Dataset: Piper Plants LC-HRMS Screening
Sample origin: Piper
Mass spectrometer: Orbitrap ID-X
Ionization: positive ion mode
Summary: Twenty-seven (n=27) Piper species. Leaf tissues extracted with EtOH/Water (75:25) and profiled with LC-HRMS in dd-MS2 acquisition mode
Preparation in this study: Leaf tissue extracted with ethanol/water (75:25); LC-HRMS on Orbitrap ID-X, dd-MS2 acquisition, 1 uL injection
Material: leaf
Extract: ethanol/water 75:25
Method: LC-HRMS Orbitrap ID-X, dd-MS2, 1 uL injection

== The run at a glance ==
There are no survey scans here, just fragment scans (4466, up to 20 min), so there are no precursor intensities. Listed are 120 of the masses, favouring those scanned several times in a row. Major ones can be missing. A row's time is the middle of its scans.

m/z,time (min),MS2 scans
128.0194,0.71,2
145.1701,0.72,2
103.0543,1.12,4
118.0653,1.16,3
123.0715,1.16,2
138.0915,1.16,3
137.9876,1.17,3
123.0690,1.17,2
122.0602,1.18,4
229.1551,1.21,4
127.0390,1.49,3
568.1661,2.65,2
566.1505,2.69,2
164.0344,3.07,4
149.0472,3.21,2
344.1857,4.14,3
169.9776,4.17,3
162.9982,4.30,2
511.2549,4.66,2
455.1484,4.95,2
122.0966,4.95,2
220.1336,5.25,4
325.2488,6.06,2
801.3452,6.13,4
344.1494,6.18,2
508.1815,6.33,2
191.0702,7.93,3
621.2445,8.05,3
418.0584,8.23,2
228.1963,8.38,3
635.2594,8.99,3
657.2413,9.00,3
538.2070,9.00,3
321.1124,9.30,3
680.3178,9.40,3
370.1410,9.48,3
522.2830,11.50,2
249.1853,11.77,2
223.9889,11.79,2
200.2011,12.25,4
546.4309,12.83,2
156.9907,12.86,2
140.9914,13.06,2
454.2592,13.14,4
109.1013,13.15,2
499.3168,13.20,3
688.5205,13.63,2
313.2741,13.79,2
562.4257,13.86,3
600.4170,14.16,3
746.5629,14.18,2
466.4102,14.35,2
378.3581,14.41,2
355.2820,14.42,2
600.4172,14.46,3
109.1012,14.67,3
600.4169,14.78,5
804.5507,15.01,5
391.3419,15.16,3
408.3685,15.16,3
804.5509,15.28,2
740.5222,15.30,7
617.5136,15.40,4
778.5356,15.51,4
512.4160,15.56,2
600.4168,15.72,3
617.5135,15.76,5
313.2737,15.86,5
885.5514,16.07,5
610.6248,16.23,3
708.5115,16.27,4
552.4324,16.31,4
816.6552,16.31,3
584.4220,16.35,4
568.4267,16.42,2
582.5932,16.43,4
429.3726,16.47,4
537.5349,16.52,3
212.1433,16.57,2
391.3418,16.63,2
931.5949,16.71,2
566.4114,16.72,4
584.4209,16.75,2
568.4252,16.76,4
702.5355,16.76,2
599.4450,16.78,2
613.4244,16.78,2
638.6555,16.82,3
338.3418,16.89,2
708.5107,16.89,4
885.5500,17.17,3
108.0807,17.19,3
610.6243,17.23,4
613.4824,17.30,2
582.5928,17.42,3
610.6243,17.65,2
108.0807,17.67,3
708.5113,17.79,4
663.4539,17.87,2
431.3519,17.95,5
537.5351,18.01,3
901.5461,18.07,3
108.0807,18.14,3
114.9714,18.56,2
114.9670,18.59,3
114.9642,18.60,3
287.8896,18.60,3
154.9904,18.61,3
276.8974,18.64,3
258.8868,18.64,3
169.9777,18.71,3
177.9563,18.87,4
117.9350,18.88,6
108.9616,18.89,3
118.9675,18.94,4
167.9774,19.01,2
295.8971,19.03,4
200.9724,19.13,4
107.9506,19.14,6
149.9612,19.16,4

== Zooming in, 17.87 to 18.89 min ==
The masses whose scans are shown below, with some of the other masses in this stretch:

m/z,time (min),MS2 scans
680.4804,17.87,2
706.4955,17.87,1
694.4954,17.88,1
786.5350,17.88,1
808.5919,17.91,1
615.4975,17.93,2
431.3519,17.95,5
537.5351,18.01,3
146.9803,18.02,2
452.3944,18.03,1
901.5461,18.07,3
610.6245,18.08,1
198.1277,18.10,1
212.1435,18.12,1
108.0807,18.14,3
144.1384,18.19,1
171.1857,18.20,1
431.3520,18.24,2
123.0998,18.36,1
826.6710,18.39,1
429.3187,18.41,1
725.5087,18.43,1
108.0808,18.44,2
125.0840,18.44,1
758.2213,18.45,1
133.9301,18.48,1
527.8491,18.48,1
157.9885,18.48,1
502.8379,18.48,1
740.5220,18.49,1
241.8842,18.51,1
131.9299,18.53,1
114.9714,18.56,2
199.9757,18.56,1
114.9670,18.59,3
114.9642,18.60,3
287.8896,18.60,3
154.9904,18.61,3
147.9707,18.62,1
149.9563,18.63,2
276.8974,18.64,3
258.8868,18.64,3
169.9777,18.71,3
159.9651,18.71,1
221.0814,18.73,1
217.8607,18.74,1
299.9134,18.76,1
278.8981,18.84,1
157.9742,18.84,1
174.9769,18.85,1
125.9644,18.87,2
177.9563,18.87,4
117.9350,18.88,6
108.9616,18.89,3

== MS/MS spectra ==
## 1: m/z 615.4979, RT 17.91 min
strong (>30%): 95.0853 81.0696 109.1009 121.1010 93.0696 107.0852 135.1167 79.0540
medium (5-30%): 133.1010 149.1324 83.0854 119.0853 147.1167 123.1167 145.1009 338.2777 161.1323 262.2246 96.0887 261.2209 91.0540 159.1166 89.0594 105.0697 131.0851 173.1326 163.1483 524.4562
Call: Likely formula C39H66O5 ([M+H]+, ion C39H67O5+). (p = 0.91). Class: Glycerolipids.
Annotated peaks:
m/z 79.0540 C6H7+
m/z 81.0696 C6H9+
m/z 83.0854 C6H11+
m/z 91.0540 C7H7+
m/z 93.0696 C7H9+
m/z 95.0853 C7H11+
m/z 105.0697 C8H9+
m/z 107.0852 C8H11+
m/z 109.1009 C8H13+
m/z 119.0853 C9H11+
m/z 121.1010 C9H13+
m/z 123.1167 C9H15+
m/z 131.0851 C10H11+
m/z 133.1010 C10H13+
m/z 135.1167 C10H15+
m/z 145.1009 C11H13+
m/z 147.1167 C11H15+
m/z 149.1324 C11H17+
m/z 159.1166 C12H15+
m/z 161.1323 C12H17+
m/z 163.1483 C12H19+
m/z 173.1326 C13H17+
m/z 261.2209 C18H29O+
m/z 524.4562 C36H60O2+•

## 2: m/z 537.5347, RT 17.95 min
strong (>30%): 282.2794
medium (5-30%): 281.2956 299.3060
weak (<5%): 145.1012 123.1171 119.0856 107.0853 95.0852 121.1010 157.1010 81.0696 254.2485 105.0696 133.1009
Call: Likely formula C34H68N2O2 ([M+H]+, ion C34H69N2O2+). (p = 0.99). Class: Fatty Acyls.
Annotated peaks:
m/z 281.2956 C18H37N2+
m/z 282.2794 C18H36NO+
m/z 299.3060 C18H39N2O+
Candidates for C34H68N2O2 [M+H]+, with the chance of each:
N-[2-(hexadecanoylamino)ethyl]hexadecanamide, CCCCCCCCCCCCCCCC(=O)NCCNC(=O)CCCCCCCCCCCCCCC, p=0.52
none of these, p=0.48

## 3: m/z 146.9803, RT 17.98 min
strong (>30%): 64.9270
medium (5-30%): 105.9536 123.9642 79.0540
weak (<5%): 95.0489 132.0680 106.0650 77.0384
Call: Reads as inorganic or metal-containing ion. A better scan would help confirm this. (p = 0.78)

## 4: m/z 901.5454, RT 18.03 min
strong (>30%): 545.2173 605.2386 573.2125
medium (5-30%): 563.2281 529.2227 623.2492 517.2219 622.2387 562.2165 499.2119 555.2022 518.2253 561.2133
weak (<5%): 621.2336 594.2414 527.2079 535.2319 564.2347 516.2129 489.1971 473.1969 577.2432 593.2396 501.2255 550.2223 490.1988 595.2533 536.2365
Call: Likely formula C55H72N4O7 ([M+H]+, ion C55H73N4O7+). (p = 0.84). Class: Tetrapyrroles and derivatives.
Annotated peaks:
m/z 545.2173 C33H29N4O4+
m/z 561.2133 C33H29N4O5+
m/z 563.2281 C33H31N4O5+
m/z 573.2125 C34H29N4O5+
m/z 605.2386 C35H33N4O6+
m/z 621.2336 C35H33N4O7+
m/z 623.2492 C35H35N4O7+

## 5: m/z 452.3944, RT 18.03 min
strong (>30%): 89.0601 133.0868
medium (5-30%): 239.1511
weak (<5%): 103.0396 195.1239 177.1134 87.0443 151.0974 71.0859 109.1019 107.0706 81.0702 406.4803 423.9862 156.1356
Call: [M+NH4]+ of C24H50O6; a weak lead is CCCCCCCCCCCCCCOCCOCCOCCOCCOCCO or something close to it. (p = 0.52).
Annotated peaks:
m/z 103.0396 C4H7O3+
Candidates for C24H50O6 [M+NH4]+, with the chance of each:
CCCCCCCCCCCCCCOCCOCCOCCOCCOCCO, p=0.43
none of these, p=0.57

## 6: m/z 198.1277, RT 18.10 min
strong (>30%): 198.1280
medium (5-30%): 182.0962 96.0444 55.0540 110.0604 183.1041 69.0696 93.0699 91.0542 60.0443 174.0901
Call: Ion formula probably C14H16N+. (p = 0.68).
Annotated peaks:
m/z 55.0540 C4H7+
m/z 69.0696 C5H9+
m/z 91.0542 C7H7+
m/z 93.0699 C7H9+
m/z 182.0962 C13H12N+
m/z 183.1041 C13H13N+•
m/z 198.1280 C14H16N+ (precursor)

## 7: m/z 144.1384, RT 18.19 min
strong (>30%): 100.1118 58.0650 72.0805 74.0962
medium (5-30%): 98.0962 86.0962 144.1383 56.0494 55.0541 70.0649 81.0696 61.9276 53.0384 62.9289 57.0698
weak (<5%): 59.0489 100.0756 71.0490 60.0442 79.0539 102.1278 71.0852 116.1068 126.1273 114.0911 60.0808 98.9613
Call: Likely formula C8H17NO ([M+H]+, ion C8H18NO+). (p = 0.90).
Annotated peaks:
m/z 53.0384 C4H5+
m/z 55.0541 C4H7+
m/z 56.0494 C3H6N+
m/z 57.0698 C4H9+
m/z 58.0650 C3H8N+
m/z 59.0489 C3H7O+
m/z 70.0649 C4H8N+
m/z 71.0490 C4H7O+
m/z 72.0805 C4H10N+
m/z 74.0962 C4H12N+
m/z 81.0696 C6H9+
m/z 86.0962 C5H12N+
m/z 98.0962 C6H12N+
m/z 100.0756 C5H10NO+
m/z 100.1118 C6H14N+
m/z 144.1383 C8H18NO+ (precursor)
Candidates for C8H17NO [M+H]+, with the chance of each:
3-(diethylamino)butan-2-one, CCN(CC)C(C)C(C)=O, p=0.26
none of these, p=0.74

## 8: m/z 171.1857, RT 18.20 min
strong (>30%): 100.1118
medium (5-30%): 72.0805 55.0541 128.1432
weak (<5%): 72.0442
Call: Composition C10H23N2+; not identified further. (p = 1.00).
Annotated peaks:
m/z 55.0541 C4H7+
m/z 72.0805 C4H10N+
m/z 100.1118 C6H14N+
m/z 128.1432 C8H18N+

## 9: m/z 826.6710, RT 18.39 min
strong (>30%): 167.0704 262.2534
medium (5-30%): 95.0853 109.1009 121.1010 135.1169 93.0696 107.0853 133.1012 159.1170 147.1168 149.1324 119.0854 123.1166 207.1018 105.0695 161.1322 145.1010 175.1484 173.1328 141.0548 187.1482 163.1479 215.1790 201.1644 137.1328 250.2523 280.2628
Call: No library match. No confident formula. Small ions: 173.1328 C13H17+, 167.0704 C9H11O3+, 163.1479 C12H19+, 161.1322 C12H17+, 159.1170 C12H15+, 149.1324 C11H17+, 147.1168 C11H15+, 145.1010 C11H13+, 141.0548 C7H9O3+, 137.1328 C10H17+, 135.1169 C10H15+, 133.1012 C10H13+, 123.1166 C9H15+, 121.1010 C9H13+, 119.0854 C9H11+, 109.1009 C8H13+, 107.0853 C8H11+, 105.0695 C8H9+, 95.0853 C7H11+, 93.0696 C7H9+.

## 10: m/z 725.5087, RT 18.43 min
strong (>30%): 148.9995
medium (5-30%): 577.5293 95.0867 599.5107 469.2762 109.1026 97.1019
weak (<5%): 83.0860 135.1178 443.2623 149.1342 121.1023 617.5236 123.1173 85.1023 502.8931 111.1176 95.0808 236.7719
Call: Likely formula C39H75O8P ([M+Na]+, ion C39H75NaO8P+). (p = 1.00).
Annotated peaks:
m/z 83.0860 C6H11+
m/z 97.1019 C7H13+
m/z 123.1173 C9H15+
m/z 617.5236 C36H74O5P+
Candidates for C39H75O8P [M+Na]+, with the chance of each:
1-palmitoyl-2-oleoyl-glycero-3-phosphoethanol, CCCCCCCCC=CCCCCCCCC(=O)OC(COC(=O)CCCCCCCCCCCCCCC)COP(=O)(O)OCC, p=0.19
CCCCCC=CCCCCCCCCCCC(=O)OC(COC(=O)CCCCCCCCCCCCCCC)COP(=O)(O)OCC, p=0.09
CCCCCCCCC=CCCCCCCCC(=O)OCC(COP(=O)(O)OCC)OC(=O)CCCCCCCCCCCCCCC, p=0.07
CCCCCCCCC=CCCCCCCCC(=O)OC(COC(=O)CCCCCCCCCCCCCCC)COP(=O)(O)CCO, p=0.05
CCCCCCCCCC=CCCCCCCCCCC(=O)OC(COC(=O)CCCCCCCCCCCC)COP(=O)(O)OCC, p=0.05
none of these, p=0.55

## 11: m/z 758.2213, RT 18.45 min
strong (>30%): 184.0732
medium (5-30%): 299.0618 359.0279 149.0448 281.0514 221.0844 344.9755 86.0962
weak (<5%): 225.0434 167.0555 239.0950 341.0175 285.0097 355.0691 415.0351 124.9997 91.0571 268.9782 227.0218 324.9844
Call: Reads as siloxane background ion. (p = 0.95)

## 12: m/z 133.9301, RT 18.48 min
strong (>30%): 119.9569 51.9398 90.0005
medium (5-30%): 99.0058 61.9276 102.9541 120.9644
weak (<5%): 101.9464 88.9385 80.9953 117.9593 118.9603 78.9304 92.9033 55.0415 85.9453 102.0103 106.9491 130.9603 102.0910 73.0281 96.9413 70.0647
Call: Reads as inorganic or metal-containing ion. (p = 0.65)

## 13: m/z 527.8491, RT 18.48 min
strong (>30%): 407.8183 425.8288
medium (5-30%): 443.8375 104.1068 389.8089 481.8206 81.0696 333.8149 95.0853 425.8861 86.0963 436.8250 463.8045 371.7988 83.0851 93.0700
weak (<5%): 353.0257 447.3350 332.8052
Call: Reads as inorganic or metal-containing ion. (p = 0.80)

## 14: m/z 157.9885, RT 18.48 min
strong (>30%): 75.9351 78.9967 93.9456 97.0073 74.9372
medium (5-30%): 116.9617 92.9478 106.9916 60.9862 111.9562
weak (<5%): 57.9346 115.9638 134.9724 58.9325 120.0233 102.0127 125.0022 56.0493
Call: Reads as inorganic or metal-containing ion. (p = 0.80)

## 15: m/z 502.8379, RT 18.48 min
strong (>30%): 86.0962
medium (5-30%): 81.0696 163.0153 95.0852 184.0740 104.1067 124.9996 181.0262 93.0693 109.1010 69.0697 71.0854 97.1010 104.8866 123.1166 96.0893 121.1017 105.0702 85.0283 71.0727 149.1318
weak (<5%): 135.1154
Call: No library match. No confident formula. Small ions: 149.1318 C11H17+, 123.1166 C9H15+, 109.1010 C8H13+, 105.0702 C8H9+, 104.1067 C5H14NO+, 97.1010 C7H13+, 95.0852 C7H11+, 93.0693 C7H9+, 86.0962 C5H12N+, 85.0283 C4H5O2+, 81.0696 C6H9+, 71.0854 C5H11+, 69.0697 C5H9+. Often a marker: 104.1067 (choline); isomers are possible.

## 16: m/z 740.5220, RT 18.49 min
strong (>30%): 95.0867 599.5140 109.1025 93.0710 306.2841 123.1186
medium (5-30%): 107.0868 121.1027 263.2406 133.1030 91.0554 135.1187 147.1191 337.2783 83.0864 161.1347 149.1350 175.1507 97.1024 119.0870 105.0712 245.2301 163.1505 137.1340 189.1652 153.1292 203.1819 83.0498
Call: Composition C41H75NO8P+; not identified further.

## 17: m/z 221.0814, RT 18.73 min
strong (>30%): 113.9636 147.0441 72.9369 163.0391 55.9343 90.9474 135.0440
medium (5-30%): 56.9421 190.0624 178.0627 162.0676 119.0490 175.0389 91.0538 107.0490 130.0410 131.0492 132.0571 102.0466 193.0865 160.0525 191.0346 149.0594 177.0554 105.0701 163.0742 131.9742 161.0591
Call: Composition C12H13O4+; not identified further. May be an in-source fragment. (p = 1.00).
Annotated peaks:
m/z 91.0538 C7H7+
m/z 102.0466 C8H6+•
m/z 105.0701 C8H9+
m/z 107.0490 C7H7O+
m/z 119.0490 C8H7O+
m/z 130.0410 C9H6O+•
m/z 131.0492 C9H7O+
m/z 132.0571 C9H8O+•
m/z 135.0440 C8H7O2+
m/z 147.0441 C9H7O2+
m/z 149.0594 C9H9O2+
m/z 161.0591 C10H9O2+
m/z 162.0676 C10H10O2+•
m/z 163.0391 C9H7O3+
m/z 163.0742 C10H11O2+
m/z 175.0389 C10H7O3+
m/z 178.0627 C10H10O3+•
m/z 190.0624 C11H10O3+•
m/z 191.0346 C10H7O4+
m/z 193.0865 C11H13O3+

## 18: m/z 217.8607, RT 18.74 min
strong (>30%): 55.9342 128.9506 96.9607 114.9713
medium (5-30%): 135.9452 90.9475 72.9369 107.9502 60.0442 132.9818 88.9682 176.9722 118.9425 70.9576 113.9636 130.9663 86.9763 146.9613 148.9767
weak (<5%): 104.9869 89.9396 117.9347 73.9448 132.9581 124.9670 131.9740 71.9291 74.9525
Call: Reads as inorganic or metal-containing ion. (p = 0.80)

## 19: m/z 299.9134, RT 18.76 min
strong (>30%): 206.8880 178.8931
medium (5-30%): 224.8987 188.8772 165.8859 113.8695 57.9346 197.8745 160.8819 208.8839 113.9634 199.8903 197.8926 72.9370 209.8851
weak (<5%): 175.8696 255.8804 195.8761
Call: Reads as inorganic or metal-containing ion. (p = 0.80)

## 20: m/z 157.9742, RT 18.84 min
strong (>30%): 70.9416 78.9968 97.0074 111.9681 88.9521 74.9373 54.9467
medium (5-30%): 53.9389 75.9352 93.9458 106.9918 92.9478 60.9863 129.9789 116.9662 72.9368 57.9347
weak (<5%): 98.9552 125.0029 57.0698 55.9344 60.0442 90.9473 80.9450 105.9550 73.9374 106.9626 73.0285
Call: Reads as inorganic or metal-containing ion. (p = 0.65)

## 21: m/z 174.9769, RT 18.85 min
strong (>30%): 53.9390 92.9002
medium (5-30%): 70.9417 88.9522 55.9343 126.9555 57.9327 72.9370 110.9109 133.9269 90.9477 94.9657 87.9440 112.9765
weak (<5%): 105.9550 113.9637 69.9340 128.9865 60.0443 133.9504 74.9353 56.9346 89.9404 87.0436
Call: Reads as inorganic or metal-containing ion. (p = 0.80)

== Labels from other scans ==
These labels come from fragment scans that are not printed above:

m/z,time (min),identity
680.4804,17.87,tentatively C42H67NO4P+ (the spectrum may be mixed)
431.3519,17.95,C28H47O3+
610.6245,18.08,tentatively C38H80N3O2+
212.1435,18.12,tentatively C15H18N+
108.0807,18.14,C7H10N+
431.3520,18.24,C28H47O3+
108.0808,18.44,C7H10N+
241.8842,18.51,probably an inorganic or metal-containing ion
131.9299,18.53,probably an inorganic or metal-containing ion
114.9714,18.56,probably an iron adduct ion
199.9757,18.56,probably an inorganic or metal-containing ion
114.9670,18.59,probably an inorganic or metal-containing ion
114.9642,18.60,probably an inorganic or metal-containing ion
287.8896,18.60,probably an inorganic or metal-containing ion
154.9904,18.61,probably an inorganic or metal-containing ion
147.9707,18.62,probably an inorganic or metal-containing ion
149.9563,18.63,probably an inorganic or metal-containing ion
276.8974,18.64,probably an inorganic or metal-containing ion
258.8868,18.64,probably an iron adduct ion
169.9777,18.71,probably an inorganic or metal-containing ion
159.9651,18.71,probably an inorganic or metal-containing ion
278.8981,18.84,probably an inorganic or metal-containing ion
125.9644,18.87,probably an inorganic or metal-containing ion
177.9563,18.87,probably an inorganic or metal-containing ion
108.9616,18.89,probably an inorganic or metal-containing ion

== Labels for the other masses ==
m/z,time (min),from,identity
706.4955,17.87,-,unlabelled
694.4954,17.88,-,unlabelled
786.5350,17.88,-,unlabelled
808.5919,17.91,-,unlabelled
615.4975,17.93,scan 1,probably C39H66O5 [M+H]+
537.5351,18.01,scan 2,probably C34H68N2O2 [M+H]+
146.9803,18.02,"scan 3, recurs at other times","probably an inorganic or metal-containing ion (perhaps background, or a peak's tail)"
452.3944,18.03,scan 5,"tentatively CCCCCCCCCCCCCCOCCOCCOCCOCCOCCO or an isomer, C24H50O6 [M+NH4]+, usually a lab contaminant"
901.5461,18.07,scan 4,probably C55H72N4O7 [M+H]+
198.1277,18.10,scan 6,tentatively C14H16N+
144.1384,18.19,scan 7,probably C8H17NO [M+H]+
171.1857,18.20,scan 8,C10H23N2+
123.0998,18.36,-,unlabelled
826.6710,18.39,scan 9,unlabelled
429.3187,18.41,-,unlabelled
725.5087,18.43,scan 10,probably C39H75O8P [M+Na]+
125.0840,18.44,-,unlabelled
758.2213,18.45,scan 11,probably a siloxane background ion
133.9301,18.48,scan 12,probably an inorganic or metal-containing ion
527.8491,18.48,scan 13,probably an inorganic or metal-containing ion
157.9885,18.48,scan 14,probably an inorganic or metal-containing ion
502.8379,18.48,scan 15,unlabelled
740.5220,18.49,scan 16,probably C41H75NO8P+
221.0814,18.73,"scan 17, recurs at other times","C12H13O4+ (perhaps background, or a peak's tail)"
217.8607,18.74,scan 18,probably an inorganic or metal-containing ion
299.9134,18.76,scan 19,probably an inorganic or metal-containing ion
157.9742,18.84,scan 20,probably an inorganic or metal-containing ion
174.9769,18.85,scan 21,probably an inorganic or metal-containing ion
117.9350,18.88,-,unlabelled